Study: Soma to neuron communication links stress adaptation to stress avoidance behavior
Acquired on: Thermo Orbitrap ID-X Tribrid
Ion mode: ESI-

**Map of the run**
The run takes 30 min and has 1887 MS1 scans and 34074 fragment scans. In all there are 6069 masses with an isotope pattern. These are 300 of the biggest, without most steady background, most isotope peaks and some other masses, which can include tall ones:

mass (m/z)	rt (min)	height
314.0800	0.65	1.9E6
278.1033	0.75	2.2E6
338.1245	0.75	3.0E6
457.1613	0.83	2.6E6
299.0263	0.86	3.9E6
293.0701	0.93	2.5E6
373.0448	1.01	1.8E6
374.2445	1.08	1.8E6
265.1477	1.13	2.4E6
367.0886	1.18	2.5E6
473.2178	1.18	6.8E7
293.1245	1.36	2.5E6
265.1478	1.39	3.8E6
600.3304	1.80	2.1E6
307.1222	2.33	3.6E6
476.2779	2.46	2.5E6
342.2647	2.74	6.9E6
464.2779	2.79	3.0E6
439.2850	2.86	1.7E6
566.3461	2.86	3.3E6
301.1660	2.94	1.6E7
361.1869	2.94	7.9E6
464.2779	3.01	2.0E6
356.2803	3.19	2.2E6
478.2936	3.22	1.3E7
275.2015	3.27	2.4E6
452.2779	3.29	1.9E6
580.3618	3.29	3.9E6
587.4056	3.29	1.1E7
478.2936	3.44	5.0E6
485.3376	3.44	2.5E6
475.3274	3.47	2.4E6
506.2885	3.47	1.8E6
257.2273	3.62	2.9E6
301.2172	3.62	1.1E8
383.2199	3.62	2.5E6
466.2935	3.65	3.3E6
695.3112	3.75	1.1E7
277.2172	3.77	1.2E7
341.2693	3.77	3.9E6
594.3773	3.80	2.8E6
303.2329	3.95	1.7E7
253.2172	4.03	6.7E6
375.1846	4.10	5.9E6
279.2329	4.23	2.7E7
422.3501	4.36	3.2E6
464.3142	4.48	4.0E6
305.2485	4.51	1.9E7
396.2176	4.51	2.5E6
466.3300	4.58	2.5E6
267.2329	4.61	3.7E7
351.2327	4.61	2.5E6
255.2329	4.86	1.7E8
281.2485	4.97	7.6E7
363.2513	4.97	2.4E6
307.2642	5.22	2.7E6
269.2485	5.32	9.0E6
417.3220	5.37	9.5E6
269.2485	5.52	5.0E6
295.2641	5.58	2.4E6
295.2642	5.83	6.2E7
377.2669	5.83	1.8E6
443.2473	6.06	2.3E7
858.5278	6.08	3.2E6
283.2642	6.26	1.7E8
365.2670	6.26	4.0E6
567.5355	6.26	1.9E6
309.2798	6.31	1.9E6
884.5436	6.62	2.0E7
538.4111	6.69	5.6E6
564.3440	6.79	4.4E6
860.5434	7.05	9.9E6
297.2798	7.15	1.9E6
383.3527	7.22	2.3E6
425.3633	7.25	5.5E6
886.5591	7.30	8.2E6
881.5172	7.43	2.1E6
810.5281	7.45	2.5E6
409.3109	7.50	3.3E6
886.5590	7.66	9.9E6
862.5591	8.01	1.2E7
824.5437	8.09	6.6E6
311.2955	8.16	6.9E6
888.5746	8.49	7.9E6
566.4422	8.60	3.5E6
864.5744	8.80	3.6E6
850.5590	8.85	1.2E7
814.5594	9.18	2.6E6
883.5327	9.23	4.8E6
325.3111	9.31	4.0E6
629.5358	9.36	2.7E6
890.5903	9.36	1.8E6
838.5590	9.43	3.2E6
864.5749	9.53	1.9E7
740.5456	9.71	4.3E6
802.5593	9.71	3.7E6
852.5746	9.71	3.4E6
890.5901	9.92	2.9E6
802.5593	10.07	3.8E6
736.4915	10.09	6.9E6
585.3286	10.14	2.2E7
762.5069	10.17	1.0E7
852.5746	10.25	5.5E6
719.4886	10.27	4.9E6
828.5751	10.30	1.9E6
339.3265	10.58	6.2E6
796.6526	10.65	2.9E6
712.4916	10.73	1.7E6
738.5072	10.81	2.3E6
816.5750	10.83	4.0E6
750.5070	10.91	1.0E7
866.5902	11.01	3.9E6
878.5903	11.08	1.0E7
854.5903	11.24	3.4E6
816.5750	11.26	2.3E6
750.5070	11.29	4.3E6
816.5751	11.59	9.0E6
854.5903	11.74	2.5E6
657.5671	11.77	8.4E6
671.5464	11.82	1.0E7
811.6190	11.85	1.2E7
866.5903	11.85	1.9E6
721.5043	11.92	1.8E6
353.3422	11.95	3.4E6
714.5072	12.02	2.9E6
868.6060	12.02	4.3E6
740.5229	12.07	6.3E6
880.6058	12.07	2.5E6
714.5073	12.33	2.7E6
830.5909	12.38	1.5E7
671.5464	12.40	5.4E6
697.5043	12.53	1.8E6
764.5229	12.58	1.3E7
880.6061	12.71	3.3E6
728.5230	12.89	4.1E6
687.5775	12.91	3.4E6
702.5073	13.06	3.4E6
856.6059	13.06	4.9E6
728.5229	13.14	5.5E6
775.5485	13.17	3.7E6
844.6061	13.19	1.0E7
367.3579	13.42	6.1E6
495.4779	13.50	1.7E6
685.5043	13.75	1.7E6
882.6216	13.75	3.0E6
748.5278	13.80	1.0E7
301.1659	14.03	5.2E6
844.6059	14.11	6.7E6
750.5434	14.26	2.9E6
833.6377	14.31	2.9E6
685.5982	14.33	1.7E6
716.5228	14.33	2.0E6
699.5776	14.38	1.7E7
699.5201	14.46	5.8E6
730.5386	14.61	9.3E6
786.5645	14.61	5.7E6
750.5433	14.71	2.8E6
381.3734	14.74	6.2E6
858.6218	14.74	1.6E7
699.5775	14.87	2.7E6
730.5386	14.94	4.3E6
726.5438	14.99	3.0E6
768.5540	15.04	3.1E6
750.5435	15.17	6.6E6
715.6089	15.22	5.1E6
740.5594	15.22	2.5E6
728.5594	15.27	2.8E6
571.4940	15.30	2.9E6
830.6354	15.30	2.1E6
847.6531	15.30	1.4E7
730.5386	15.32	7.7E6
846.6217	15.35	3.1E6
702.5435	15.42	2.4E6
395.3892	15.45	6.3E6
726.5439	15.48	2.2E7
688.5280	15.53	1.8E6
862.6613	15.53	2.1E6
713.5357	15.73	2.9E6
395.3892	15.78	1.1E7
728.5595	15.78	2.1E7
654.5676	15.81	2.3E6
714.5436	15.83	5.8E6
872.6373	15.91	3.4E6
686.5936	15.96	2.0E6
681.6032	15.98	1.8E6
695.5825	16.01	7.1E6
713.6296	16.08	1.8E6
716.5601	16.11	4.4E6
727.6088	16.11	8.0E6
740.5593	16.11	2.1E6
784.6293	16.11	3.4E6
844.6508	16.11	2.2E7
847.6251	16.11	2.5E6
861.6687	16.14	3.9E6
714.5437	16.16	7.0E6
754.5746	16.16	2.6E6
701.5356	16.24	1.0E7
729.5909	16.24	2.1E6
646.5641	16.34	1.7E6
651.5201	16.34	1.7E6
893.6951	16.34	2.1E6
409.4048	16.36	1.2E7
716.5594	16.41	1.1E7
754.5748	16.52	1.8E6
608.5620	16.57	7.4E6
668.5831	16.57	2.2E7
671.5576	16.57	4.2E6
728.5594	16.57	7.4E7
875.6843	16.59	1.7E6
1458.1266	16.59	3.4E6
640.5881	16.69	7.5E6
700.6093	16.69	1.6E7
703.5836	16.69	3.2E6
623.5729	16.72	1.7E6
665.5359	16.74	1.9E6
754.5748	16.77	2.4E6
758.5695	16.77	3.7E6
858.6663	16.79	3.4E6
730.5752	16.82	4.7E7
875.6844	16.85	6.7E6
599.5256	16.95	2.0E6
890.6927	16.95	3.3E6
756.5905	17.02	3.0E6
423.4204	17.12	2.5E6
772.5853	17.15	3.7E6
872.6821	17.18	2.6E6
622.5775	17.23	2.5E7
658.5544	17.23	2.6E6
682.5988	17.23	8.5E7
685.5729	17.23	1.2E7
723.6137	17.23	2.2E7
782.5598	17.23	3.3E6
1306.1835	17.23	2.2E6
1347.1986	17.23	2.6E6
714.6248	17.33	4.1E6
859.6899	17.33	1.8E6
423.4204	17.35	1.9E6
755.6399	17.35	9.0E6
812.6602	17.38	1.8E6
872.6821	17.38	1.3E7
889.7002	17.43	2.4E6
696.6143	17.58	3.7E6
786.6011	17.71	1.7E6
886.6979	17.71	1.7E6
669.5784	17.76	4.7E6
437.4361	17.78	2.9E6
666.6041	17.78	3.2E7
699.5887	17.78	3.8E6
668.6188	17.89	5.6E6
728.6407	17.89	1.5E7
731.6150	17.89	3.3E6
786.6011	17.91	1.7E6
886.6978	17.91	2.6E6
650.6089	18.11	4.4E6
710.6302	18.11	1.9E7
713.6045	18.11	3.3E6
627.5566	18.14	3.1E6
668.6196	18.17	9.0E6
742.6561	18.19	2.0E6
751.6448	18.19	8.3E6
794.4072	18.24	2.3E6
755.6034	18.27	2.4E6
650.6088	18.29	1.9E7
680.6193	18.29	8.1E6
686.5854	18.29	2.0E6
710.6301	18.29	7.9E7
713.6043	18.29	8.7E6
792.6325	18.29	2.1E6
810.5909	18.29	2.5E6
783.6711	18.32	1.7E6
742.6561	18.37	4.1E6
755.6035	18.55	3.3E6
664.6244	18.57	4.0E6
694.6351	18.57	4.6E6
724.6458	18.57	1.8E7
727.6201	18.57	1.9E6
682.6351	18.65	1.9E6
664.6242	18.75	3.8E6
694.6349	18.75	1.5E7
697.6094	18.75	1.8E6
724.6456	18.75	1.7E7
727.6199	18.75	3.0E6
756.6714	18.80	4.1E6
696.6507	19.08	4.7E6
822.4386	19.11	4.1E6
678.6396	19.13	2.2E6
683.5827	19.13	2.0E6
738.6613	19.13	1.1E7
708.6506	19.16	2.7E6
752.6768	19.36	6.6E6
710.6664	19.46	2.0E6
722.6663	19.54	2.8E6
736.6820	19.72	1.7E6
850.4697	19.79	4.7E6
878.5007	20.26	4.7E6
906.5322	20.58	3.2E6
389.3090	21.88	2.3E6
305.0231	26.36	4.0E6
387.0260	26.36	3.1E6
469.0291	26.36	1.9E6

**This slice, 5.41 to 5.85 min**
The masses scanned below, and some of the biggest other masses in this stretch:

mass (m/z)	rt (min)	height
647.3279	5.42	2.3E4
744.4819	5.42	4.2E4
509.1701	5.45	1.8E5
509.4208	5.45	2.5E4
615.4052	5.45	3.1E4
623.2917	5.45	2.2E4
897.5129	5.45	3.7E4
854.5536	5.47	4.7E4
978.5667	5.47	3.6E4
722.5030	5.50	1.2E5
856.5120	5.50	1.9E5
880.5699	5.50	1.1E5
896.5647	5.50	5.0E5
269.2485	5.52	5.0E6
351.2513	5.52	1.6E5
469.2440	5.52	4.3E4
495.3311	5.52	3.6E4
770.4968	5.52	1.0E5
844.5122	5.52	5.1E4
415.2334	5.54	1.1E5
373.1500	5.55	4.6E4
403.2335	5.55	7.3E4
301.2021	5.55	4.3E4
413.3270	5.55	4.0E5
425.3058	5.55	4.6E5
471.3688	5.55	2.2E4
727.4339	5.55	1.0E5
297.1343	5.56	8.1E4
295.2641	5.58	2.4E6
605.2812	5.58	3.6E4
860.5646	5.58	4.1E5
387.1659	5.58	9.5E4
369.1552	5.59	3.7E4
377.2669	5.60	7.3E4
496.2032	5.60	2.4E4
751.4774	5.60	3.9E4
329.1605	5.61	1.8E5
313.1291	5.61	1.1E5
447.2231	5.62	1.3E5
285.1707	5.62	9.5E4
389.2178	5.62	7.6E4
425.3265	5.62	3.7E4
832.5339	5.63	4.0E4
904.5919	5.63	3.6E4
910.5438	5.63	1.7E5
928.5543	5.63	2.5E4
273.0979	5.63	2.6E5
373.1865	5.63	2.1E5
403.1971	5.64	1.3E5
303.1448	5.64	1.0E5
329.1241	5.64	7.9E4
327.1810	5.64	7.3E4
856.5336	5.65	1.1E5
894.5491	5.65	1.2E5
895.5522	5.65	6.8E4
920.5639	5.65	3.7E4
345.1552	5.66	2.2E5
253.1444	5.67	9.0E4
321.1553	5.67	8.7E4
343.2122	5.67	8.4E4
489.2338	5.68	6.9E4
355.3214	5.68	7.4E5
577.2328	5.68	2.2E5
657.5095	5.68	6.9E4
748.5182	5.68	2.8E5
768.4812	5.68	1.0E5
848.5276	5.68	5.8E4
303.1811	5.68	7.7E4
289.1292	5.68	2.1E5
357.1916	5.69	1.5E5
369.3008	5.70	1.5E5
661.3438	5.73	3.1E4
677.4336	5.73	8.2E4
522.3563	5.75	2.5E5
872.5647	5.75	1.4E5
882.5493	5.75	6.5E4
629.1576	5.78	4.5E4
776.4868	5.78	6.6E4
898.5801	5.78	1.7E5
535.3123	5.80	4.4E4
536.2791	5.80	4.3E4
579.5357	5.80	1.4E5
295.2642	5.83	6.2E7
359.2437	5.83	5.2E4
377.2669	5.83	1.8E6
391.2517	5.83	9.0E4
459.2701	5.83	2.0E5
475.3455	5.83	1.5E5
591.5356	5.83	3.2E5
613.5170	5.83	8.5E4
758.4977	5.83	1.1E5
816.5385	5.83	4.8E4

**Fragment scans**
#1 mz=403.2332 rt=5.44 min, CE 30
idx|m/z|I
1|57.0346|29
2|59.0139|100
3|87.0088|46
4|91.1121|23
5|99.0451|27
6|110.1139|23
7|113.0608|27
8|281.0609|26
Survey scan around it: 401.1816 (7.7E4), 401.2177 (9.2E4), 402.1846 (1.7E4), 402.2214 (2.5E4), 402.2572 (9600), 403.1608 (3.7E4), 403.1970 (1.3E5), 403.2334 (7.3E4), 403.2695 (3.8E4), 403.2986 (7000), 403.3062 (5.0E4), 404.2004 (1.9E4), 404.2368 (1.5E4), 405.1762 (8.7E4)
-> Composition C20H35O8-; not identified further. Estimated probability 0.99.
Peak formulas, by exact mass: 113.0608: C6H9O2-; 99.0451: C5H7O2-; 87.0088: C3H3O3-; 59.0139: C2H3O2-; 57.0346: C3H5O-

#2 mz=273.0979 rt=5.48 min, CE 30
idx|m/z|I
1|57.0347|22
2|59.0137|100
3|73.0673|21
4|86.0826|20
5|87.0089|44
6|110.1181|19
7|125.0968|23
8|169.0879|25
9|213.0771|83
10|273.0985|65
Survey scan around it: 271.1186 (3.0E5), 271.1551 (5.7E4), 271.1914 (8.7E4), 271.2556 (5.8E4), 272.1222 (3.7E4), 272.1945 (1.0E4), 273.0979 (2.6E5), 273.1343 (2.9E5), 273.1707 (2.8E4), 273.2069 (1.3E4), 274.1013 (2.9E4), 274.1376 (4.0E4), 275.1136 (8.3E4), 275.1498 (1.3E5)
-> Composition C12H17O7-; not identified further. Estimated probability 0.99.
Peak formulas, by exact mass: 273.0985: precursor; 213.0771: C10H13O5- loss of C2H4O2; 169.0879: C9H13O3-; 125.0968: C8H13O-; 87.0089: C3H3O3-; 59.0137: C2H3O2-; 57.0347: C3H5O-

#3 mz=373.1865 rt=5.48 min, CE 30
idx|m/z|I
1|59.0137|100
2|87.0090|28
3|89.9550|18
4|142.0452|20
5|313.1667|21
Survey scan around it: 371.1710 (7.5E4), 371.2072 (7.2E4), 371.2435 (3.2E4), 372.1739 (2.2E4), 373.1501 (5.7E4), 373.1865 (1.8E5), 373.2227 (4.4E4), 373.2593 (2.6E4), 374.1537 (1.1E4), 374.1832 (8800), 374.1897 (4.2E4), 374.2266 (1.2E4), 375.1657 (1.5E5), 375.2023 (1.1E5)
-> Composition C18H29O8-; not identified further. Estimated probability 0.96.
Peak formulas, by exact mass: 87.0090: C3H3O3-; 59.0137: C2H3O2-

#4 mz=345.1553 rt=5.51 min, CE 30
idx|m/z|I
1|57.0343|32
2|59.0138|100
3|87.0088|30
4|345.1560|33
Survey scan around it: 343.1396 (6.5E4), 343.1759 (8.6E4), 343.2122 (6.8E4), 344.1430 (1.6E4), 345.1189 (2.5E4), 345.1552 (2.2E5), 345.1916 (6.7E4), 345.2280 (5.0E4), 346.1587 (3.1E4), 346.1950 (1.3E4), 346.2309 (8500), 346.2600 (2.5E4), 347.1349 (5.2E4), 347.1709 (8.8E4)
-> Composition C16H25O8-; not identified further. Estimated probability 0.97.
Peak formulas, by exact mass: 345.1560: precursor; 87.0088: C3H3O3-; 59.0138: C2H3O2-; 57.0343: C3H5O-

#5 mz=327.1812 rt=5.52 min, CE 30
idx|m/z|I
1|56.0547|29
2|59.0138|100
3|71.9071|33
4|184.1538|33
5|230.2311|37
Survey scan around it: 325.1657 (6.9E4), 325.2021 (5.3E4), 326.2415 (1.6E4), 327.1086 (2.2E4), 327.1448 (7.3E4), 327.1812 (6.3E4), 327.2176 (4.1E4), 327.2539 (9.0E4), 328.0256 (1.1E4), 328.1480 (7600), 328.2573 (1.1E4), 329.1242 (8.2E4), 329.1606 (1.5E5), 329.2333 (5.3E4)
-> Tentative composition C17H27O6-. The spectrum may be mixed.

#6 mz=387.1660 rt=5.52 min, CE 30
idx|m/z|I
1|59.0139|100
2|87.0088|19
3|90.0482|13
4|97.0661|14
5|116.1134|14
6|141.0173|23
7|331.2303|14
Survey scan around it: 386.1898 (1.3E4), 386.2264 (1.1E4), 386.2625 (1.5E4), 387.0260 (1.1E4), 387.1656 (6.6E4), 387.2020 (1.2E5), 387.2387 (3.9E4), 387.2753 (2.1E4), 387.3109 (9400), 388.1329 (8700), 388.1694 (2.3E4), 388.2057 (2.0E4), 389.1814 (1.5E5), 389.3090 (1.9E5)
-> Tentative composition C18H27O9-. Estimated probability 0.57. The spectrum may be mixed.
Peak formulas, by exact mass: 97.0661: C6H9O-; 90.0482: C7H6-•; 87.0088: C3H3O3-; 59.0139: C2H3O2-

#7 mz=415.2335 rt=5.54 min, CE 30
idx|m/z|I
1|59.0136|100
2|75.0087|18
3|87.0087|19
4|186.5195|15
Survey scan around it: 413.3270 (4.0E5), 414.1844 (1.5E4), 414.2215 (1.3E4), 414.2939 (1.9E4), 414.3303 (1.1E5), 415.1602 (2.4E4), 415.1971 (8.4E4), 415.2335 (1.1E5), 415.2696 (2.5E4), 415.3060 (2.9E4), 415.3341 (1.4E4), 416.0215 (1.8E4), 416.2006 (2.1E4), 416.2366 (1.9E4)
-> Tentative composition C21H35O8-. Estimated probability 0.82. The spectrum may be mixed.
Peak formulas, by exact mass: 87.0087: C3H3O3-; 75.0087: C2H3O3-; 59.0136: C2H3O2-

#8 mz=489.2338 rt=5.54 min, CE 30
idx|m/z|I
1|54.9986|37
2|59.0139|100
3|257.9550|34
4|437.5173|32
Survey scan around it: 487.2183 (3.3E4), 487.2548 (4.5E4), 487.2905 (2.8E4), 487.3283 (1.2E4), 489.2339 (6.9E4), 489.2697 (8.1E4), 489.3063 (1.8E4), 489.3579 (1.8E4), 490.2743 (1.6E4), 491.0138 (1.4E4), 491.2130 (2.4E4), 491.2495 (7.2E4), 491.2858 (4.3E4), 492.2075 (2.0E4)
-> Tentative composition C23H37O11-. A better scan would help confirm this. The spectrum may be mixed.

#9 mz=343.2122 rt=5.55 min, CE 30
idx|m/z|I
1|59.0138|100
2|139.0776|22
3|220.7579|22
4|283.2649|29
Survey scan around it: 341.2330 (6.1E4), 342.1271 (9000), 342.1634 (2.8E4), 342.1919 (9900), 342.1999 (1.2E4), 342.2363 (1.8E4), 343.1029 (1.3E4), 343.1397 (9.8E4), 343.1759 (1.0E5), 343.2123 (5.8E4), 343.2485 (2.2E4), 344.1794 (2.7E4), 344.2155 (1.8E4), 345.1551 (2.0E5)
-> Composition C18H31O6-; not identified further. Estimated probability 0.91.
Peak formulas, by exact mass: 59.0138: C2H3O2-

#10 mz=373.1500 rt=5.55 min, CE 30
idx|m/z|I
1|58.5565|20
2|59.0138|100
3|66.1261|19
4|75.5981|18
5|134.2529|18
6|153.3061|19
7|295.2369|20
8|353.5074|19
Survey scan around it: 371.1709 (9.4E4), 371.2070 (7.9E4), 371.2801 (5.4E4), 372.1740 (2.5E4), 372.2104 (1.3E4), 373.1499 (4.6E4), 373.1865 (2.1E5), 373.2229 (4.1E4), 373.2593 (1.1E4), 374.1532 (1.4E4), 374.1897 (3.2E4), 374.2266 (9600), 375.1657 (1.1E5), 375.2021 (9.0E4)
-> Composition C17H25O9-; not identified further. A better scan would help confirm this. Some main peaks are unassigned, so the spectrum may be mixed. The spectrum may be mixed.

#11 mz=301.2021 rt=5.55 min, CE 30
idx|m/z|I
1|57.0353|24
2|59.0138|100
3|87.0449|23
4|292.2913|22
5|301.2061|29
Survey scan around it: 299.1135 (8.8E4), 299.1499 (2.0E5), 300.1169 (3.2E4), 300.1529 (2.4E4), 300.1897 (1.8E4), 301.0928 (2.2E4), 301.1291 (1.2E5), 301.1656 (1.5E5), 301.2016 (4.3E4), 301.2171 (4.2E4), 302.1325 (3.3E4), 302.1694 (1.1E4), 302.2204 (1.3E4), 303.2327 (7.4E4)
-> Composition C16H29O5-; not identified further. Estimated probability 0.91.
Peak formulas, by exact mass: 87.0449: C4H7O2-; 59.0138: C2H3O2-; 57.0353: C3H5O-

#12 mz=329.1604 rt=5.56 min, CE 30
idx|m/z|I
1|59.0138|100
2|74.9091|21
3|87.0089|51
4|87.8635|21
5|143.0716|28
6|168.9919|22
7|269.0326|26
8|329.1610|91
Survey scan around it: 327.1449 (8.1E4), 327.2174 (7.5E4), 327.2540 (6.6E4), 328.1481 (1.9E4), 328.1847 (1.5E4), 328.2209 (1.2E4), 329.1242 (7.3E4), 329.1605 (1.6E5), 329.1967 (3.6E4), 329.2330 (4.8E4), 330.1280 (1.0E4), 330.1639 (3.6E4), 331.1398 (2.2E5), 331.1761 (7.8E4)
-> Tentative composition C16H25O7-. A better scan would help confirm this. Estimated probability 0.86.
Peak formulas, by exact mass: 329.1610: precursor; 143.0716: C7H11O3-; 87.0089: C3H3O3-; 59.0138: C2H3O2-

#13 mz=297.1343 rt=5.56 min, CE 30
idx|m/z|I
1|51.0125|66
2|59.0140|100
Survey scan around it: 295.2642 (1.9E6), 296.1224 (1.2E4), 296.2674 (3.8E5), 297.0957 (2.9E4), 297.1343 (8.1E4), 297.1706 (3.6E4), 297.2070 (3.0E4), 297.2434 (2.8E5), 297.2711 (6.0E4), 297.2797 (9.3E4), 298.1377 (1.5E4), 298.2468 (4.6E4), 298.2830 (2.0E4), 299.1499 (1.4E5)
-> Tentative composition C15H21O6-. A better scan would help confirm this. Estimated probability 0.84. The spectrum may be mixed.
Peak formulas, by exact mass: 59.0140: C2H3O2-

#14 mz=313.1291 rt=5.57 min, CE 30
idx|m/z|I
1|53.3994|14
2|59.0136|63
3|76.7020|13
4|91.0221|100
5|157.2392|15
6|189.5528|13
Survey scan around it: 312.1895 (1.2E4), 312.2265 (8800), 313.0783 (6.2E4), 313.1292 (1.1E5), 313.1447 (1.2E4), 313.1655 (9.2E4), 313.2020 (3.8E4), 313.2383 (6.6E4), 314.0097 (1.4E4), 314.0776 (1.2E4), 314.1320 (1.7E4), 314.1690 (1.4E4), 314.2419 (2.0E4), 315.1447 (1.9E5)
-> Composition C15H21O7-; not identified further. Another ion of the same compound would help confirm this. Some main peaks are unassigned, so the spectrum may be mixed. The spectrum may be mixed.

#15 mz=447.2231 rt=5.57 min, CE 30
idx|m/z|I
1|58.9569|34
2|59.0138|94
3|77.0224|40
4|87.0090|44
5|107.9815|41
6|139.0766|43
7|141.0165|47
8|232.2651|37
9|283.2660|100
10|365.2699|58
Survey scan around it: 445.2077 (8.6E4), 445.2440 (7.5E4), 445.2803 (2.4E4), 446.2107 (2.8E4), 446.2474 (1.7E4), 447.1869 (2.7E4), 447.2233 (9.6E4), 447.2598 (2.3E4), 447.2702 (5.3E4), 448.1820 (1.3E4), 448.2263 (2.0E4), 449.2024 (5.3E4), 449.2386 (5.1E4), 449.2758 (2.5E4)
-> Tentative composition C21H35O10-. A better scan would help confirm this. The spectrum may be mixed.

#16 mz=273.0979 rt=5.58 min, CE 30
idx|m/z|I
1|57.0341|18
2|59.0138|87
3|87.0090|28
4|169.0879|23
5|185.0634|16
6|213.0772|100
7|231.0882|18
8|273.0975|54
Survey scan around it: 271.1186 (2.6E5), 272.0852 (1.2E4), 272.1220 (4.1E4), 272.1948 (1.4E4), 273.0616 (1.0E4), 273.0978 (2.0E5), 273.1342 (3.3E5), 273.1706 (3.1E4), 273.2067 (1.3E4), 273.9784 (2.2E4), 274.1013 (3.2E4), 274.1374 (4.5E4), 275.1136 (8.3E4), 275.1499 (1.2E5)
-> Composition C12H17O7-; not identified further. Estimated probability 0.99.
Peak formulas, by exact mass: 273.0975: precursor; 231.0882: C10H15O6- loss of C2H2O; 213.0772: C10H13O5- loss of C2H4O2; 169.0879: C9H13O3-; 87.0090: C3H3O3-; 59.0138: C2H3O2-; 57.0341: C3H5O-

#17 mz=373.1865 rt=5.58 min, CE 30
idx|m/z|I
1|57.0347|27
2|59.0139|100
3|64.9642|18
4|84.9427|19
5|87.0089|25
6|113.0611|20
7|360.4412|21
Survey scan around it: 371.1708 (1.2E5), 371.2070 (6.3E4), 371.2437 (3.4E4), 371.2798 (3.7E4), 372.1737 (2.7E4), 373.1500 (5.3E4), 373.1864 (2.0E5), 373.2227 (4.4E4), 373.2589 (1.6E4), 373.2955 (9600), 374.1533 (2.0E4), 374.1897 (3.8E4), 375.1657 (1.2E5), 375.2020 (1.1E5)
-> Composition C18H29O8-; not identified further. Estimated probability 0.98.
Peak formulas, by exact mass: 113.0611: C6H9O2-; 87.0089: C3H3O3-; 59.0139: C2H3O2-; 57.0347: C3H5O-

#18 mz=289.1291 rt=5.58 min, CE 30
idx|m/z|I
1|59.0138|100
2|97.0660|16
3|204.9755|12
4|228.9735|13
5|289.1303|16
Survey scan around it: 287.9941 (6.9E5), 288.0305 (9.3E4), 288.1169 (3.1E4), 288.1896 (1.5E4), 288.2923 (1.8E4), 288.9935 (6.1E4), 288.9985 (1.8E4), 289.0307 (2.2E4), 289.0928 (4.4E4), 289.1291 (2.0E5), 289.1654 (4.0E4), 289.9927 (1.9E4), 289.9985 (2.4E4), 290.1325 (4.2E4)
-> Composition C13H21O7-; not identified further. Estimated probability 0.97.
Peak formulas, by exact mass: 289.1303: precursor; 97.0660: C6H9O-; 59.0138: C2H3O2-

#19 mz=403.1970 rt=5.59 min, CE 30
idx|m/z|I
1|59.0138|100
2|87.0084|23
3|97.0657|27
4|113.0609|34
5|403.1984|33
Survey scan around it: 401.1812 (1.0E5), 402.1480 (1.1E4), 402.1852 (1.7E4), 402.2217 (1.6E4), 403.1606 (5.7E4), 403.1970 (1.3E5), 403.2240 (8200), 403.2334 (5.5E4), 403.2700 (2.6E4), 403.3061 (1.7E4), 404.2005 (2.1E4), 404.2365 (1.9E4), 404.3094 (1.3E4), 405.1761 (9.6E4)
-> Composition C19H31O9-; not identified further. Estimated probability 0.99.
Peak formulas, by exact mass: 403.1984: precursor; 113.0609: C6H9O2-; 97.0657: C6H9O-; 87.0084: C3H3O3-; 59.0138: C2H3O2-

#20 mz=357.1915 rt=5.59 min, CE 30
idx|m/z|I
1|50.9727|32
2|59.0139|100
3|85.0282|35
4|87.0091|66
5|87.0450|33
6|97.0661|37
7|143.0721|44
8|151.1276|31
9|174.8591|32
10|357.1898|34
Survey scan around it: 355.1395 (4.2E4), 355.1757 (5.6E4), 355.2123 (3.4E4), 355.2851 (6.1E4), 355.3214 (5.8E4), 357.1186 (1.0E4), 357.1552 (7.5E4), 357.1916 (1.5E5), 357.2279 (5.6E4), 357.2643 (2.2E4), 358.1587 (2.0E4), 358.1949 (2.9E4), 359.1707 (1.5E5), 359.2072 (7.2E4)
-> Composition C18H29O7-; not identified further. Estimated probability 0.99.
Peak formulas, by exact mass: 357.1898: precursor; 143.0721: C7H11O3-; 97.0661: C6H9O-; 87.0450: C4H7O2-; 87.0091: C3H3O3-; 59.0139: C2H3O2-

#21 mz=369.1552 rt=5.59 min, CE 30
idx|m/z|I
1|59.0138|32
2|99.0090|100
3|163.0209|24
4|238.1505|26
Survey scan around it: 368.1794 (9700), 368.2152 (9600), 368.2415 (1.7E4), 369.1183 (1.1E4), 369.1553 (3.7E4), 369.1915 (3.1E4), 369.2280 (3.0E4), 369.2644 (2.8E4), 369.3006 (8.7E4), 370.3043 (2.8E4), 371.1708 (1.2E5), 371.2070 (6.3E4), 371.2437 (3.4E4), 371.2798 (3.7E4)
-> Composition C18H25O8-; not identified further. Estimated probability 0.90.
Peak formulas, by exact mass: 99.0090: C4H3O3-; 59.0138: C2H3O2-

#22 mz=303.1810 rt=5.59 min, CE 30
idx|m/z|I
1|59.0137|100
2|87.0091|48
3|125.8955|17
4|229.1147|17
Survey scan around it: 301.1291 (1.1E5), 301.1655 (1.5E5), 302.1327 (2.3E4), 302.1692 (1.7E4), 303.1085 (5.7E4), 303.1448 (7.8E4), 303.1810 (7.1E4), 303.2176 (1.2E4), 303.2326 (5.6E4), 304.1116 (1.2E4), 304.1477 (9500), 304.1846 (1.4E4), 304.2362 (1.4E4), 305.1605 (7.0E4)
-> Composition C15H27O6-; not identified further. Estimated probability 0.96.
Peak formulas, by exact mass: 87.0091: C3H3O3-; 59.0137: C2H3O2-

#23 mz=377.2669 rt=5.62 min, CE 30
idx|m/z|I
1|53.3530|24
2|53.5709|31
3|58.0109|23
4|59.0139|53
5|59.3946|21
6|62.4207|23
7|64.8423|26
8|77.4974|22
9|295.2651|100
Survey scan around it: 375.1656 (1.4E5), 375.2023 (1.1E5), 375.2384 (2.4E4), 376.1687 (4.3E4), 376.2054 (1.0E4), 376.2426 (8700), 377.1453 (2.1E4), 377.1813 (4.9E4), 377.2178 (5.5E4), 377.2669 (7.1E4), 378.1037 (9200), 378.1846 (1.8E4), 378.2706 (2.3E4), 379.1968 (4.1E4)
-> Composition C21H38NaO4-; not identified further. Another ion of the same compound would help confirm this. Some main peaks are unassigned, so the spectrum may be mixed. The spectrum may be mixed.

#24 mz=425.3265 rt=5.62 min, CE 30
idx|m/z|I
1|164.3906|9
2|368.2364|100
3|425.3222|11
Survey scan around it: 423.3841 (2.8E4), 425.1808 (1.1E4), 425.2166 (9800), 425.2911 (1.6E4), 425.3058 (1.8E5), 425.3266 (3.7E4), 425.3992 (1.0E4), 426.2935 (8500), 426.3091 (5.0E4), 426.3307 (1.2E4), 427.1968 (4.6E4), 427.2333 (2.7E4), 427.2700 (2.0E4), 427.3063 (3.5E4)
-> Tentative composition C25H45O5-. Another ion of the same compound would help confirm this. Some main peaks are unassigned, so the spectrum may be mixed. The spectrum may be mixed.

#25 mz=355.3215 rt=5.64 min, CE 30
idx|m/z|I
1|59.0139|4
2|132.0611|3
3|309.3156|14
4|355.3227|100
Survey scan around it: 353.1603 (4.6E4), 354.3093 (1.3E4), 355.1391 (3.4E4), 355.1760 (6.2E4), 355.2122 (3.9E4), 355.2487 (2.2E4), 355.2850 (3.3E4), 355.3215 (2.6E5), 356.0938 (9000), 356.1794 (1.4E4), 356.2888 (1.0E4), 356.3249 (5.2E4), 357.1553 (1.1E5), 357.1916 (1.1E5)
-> Composition C22H43O3-; not identified further. Estimated probability 0.98.
Peak formulas, by exact mass: 355.3227: precursor; 309.3156: C21H41O- loss of CH2O2; 59.0139: C2H3O2-

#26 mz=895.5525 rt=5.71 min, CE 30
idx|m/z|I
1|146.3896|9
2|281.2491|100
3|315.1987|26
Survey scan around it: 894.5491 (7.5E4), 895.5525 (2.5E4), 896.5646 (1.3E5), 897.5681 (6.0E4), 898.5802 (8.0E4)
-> Tentative composition C48H81NO12P-. What was isolated is the M+1 isotope of that ion. Estimated probability 0.84.

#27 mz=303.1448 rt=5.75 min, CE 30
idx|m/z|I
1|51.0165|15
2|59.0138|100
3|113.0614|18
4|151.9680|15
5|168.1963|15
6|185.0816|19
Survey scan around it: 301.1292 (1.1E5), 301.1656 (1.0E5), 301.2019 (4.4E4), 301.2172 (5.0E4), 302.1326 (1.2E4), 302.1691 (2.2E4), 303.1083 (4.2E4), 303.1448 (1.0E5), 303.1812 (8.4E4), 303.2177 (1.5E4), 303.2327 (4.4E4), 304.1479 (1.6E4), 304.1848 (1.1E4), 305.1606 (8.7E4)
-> Tentative composition C14H23O7-. Estimated probability 0.65. The spectrum may be mixed.
Peak formulas, by exact mass: 185.0816: C9H13O4-; 113.0614: C6H9O2-; 59.0138: C2H3O2-

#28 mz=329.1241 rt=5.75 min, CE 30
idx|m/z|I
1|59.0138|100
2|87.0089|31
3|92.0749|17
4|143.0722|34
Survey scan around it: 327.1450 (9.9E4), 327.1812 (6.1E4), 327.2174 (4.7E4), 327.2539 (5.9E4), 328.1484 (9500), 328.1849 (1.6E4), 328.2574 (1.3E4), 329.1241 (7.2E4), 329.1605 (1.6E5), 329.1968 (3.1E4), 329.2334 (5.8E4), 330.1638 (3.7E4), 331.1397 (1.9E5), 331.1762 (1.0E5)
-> Tentative composition C15H21O8-. A better scan would help confirm this. Estimated probability 0.89. The spectrum may be mixed.
Peak formulas, by exact mass: 143.0722: C7H11O3-; 87.0089: C3H3O3-; 59.0138: C2H3O2-

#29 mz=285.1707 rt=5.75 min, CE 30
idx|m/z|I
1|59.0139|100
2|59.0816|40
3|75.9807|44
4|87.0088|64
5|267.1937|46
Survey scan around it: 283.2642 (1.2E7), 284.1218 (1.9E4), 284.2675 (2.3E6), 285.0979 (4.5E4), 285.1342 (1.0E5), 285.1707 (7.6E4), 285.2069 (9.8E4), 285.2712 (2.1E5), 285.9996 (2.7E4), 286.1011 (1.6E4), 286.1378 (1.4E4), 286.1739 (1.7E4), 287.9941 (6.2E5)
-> Tentative composition C15H25O5-. Estimated probability 0.64. The spectrum may be mixed.
Peak formulas, by exact mass: 87.0088: C3H3O3-; 59.0139: C2H3O2-

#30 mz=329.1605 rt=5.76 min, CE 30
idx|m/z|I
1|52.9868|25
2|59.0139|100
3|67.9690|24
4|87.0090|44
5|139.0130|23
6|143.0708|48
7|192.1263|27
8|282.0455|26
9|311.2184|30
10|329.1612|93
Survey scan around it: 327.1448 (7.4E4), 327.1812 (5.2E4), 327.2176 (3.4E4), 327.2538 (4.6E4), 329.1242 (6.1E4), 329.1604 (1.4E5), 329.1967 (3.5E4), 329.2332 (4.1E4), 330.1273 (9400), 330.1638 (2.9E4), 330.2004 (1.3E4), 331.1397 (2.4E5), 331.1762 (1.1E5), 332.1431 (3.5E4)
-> Tentative composition C16H25O7-. A better scan would help confirm this. Estimated probability 0.81.
Peak formulas, by exact mass: 329.1612: precursor; 143.0708: C7H11O3-; 87.0090: C3H3O3-; 59.0139: C2H3O2-

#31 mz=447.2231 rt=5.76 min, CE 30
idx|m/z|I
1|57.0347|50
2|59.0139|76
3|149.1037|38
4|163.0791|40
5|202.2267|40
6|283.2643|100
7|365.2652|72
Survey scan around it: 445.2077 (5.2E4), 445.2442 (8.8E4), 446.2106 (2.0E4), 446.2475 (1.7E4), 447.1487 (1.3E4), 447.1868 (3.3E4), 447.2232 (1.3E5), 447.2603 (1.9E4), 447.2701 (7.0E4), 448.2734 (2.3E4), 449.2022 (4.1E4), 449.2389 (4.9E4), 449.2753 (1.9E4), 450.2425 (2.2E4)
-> Tentative composition C21H35O10-. A better scan would help confirm this. Estimated probability 0.81. The spectrum may be mixed.
Peak formulas, by exact mass: 59.0139: C2H3O2-; 57.0347: C3H5O-

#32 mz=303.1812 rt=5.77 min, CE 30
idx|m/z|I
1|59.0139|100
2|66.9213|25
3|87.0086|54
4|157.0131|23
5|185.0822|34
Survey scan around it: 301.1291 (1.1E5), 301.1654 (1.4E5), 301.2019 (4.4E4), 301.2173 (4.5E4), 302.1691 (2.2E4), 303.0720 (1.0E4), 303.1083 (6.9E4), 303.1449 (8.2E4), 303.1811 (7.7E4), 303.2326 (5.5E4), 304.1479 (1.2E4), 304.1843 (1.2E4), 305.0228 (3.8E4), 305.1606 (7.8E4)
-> Composition C15H27O6-; not identified further. Estimated probability 0.97.
Peak formulas, by exact mass: 185.0822: C9H13O4-; 87.0086: C3H3O3-; 59.0139: C2H3O2-

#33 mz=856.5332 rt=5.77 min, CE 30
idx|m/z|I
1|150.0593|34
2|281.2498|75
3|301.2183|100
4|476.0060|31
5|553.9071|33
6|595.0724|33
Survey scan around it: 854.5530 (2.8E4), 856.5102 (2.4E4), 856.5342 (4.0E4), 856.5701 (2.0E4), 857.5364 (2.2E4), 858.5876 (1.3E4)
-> Tentative composition C45H79NO12P-. A better scan would help confirm this. The spectrum may be mixed.

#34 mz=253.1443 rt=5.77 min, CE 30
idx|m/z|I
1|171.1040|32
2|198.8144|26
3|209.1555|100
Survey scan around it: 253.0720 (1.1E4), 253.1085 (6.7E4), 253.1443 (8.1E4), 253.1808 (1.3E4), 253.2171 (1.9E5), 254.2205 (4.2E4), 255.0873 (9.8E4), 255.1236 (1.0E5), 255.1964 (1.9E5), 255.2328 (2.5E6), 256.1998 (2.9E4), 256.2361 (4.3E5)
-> Likely formula C14H22O4 ([M-H]-, ion C14H21O4-). Estimated probability 0.80. The spectrum may be mixed.
Peak formulas, by exact mass: 209.1555: C13H21O2- loss of CO2
Chance of each structure for C14H22O4 [M-H]-: C=C1C(=O)OC(CCCCCCCC)C1C(=O)O 0.26; 4-methyl-2-octyl-5-oxo-2H-furan-3-carboxylic acid, CCCCCCCCC1OC(=O)C(C)=C1C(=O)O 0.05; other 0.69

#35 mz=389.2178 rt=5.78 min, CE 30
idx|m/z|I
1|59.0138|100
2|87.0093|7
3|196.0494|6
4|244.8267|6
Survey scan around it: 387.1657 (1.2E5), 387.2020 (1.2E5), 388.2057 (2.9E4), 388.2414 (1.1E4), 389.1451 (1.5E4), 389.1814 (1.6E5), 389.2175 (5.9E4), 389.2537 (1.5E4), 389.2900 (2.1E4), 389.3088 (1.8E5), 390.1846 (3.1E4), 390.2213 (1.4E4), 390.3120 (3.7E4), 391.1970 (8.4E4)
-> Tentative composition C19H33O8-. Estimated probability 0.85. The spectrum may be mixed.
Peak formulas, by exact mass: 87.0093: C3H3O3-; 59.0138: C2H3O2-

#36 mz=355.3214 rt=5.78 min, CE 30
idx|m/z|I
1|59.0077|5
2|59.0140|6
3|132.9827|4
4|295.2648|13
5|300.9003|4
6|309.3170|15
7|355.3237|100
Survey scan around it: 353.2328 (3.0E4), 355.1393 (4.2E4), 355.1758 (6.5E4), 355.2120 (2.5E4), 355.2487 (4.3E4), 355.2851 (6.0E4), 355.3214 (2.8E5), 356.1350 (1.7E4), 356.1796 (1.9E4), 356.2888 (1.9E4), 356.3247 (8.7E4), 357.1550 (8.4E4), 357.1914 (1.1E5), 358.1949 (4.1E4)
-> Composition C22H43O3-; not identified further. Estimated probability 0.99. Likely class: Fatty Acyls.
Peak formulas, by exact mass: 355.3237: precursor; 309.3170: C21H41O- loss of CH2O2; 295.2648: C19H35O2- loss of C3H8O; 59.0140: C2H3O2-

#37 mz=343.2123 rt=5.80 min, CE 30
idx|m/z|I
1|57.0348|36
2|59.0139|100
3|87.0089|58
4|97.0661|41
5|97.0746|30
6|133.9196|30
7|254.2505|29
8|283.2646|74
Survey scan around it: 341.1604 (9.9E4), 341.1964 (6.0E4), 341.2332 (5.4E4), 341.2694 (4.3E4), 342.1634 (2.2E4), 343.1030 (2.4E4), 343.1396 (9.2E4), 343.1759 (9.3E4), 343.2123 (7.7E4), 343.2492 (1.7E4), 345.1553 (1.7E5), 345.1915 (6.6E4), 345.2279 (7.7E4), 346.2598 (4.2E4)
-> Composition C18H31O6-; not identified further. Estimated probability 0.98.
Peak formulas, by exact mass: 97.0661: C6H9O-; 87.0089: C3H3O3-; 59.0139: C2H3O2-; 57.0348: C3H5O-

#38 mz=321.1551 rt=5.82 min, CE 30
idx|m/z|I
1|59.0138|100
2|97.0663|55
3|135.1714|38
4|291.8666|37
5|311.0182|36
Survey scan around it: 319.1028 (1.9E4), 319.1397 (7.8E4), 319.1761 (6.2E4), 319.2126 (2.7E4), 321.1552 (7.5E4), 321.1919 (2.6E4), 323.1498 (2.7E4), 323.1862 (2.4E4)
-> Composition C14H25O8-; not identified further. Estimated probability 0.90.
Peak formulas, by exact mass: 97.0663: C6H9O-; 59.0138: C2H3O2-

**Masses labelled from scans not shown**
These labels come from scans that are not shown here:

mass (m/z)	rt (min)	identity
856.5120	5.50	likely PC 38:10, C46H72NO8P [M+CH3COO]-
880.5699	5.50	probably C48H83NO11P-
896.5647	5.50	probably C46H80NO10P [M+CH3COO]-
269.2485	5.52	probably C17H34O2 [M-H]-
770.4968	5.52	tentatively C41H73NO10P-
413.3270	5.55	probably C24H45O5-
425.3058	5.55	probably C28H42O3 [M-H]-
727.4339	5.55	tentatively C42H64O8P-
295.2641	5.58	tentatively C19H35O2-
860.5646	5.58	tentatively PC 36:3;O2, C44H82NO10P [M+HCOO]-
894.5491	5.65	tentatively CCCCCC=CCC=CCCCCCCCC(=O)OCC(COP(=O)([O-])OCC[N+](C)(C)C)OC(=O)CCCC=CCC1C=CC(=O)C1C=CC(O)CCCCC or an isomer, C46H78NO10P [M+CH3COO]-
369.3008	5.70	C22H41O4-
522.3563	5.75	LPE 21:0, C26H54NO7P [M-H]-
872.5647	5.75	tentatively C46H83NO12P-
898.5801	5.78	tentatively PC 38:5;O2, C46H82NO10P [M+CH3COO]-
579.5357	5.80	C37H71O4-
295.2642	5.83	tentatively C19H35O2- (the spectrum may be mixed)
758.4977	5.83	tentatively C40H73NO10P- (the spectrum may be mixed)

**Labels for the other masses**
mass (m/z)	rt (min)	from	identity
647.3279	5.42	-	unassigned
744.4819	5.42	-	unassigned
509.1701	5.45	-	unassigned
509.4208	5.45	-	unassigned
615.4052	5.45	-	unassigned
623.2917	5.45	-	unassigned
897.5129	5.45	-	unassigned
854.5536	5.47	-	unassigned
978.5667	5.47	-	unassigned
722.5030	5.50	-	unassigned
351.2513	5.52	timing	probably [M-H+CH3COONa]- of the molecule that gives 269.2485 (C17H34O2)
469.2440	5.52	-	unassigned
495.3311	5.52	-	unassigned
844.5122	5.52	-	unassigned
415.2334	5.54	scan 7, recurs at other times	tentatively C21H35O8- (the spectrum may be mixed) (perhaps background, or a peak's tail)
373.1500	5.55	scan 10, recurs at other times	probably C17H25O9- (the spectrum may be mixed) (perhaps background, or a peak's tail)
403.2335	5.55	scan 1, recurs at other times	C20H35O8- (perhaps background, or a peak's tail)
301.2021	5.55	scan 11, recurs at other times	C16H29O5- (perhaps background, or a peak's tail)
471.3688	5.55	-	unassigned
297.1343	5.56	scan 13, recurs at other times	tentatively C15H21O6- (the spectrum may be mixed) (perhaps background, or a peak's tail)
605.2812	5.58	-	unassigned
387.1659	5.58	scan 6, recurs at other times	tentatively C18H27O9- (the spectrum may be mixed) (perhaps background, or a peak's tail)
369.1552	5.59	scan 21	C18H25O8-
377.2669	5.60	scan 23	probably C21H38NaO4- (the spectrum may be mixed)
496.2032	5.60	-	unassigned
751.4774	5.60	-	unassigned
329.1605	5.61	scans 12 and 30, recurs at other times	tentatively C16H25O7- (perhaps background, or a peak's tail)
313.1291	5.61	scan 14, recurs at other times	probably C15H21O7- (the spectrum may be mixed) (perhaps background, or a peak's tail)
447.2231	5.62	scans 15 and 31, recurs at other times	tentatively C21H35O10- (the spectrum may be mixed) (perhaps background, or a peak's tail)
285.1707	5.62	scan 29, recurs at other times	tentatively C15H25O5- (the spectrum may be mixed) (perhaps background, or a peak's tail)
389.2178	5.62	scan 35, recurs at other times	tentatively C19H33O8- (the spectrum may be mixed) (perhaps background, or a peak's tail)
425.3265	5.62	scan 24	tentatively C25H45O5- (the spectrum may be mixed)
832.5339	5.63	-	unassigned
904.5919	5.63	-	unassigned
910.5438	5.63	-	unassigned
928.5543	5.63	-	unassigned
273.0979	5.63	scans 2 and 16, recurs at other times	C12H17O7- (perhaps background, or a peak's tail)
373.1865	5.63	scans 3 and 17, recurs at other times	C18H29O8- (perhaps background, or a peak's tail)
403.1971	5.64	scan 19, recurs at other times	C19H31O9- (perhaps background, or a peak's tail)
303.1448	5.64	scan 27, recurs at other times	tentatively C14H23O7- (the spectrum may be mixed) (perhaps background, or a peak's tail)
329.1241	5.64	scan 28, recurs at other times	tentatively C15H21O8- (the spectrum may be mixed) (perhaps background, or a peak's tail)
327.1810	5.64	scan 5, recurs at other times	tentatively C17H27O6- (the spectrum may be mixed) (perhaps background, or a peak's tail)
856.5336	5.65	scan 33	tentatively C45H79NO12P- (the spectrum may be mixed)
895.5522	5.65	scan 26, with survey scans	probably an isotope peak of 894.5491
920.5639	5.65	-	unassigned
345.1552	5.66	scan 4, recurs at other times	C16H25O8- (perhaps background, or a peak's tail)
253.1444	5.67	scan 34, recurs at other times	probably C14H22O4 [M-H]- (the spectrum may be mixed) (perhaps background, or a peak's tail)
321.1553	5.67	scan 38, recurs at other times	C14H25O8- (perhaps background, or a peak's tail)
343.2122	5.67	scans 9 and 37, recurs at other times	C18H31O6- (perhaps background, or a peak's tail)
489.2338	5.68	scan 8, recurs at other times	tentatively C23H37O11- (the spectrum may be mixed) (perhaps background, or a peak's tail)
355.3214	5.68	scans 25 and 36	C22H43O3-
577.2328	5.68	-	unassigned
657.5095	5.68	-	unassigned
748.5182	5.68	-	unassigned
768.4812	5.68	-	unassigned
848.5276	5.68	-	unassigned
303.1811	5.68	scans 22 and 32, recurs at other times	C15H27O6- (perhaps background, or a peak's tail)
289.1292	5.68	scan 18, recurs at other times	C13H21O7- (perhaps background, or a peak's tail)
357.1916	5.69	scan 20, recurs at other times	C18H29O7- (perhaps background, or a peak's tail)
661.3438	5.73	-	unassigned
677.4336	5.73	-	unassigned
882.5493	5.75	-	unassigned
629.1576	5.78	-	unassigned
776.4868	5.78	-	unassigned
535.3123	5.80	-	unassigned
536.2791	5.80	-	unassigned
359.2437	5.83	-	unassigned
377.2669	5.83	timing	probably [M-H+CH3COONa]- of the molecule that gives 295.2642 (tentatively C19H36O2)
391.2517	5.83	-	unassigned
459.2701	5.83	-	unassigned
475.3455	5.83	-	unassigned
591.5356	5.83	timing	probably [2M-H]- of the molecule that gives 295.2642 (tentatively C19H36O2)
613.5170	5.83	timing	probably [2M+Na-2H]- of the molecule that gives 295.2642 (tentatively C19H36O2)
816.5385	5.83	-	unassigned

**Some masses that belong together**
- At 5.52 min, 2 masses probably come from one molecule, C17H34O2: 269.2485 [M-H]- and 351.2513 [M-H+CH3COONa]-.
- At 5.83 min, 4 masses probably come from one molecule, C19H36O2: 295.2642 [M-H]-, 377.2669 [M-H+CH3COONa]-, 591.5356 [2M-H]- and 613.5170 [2M+Na-2H]-.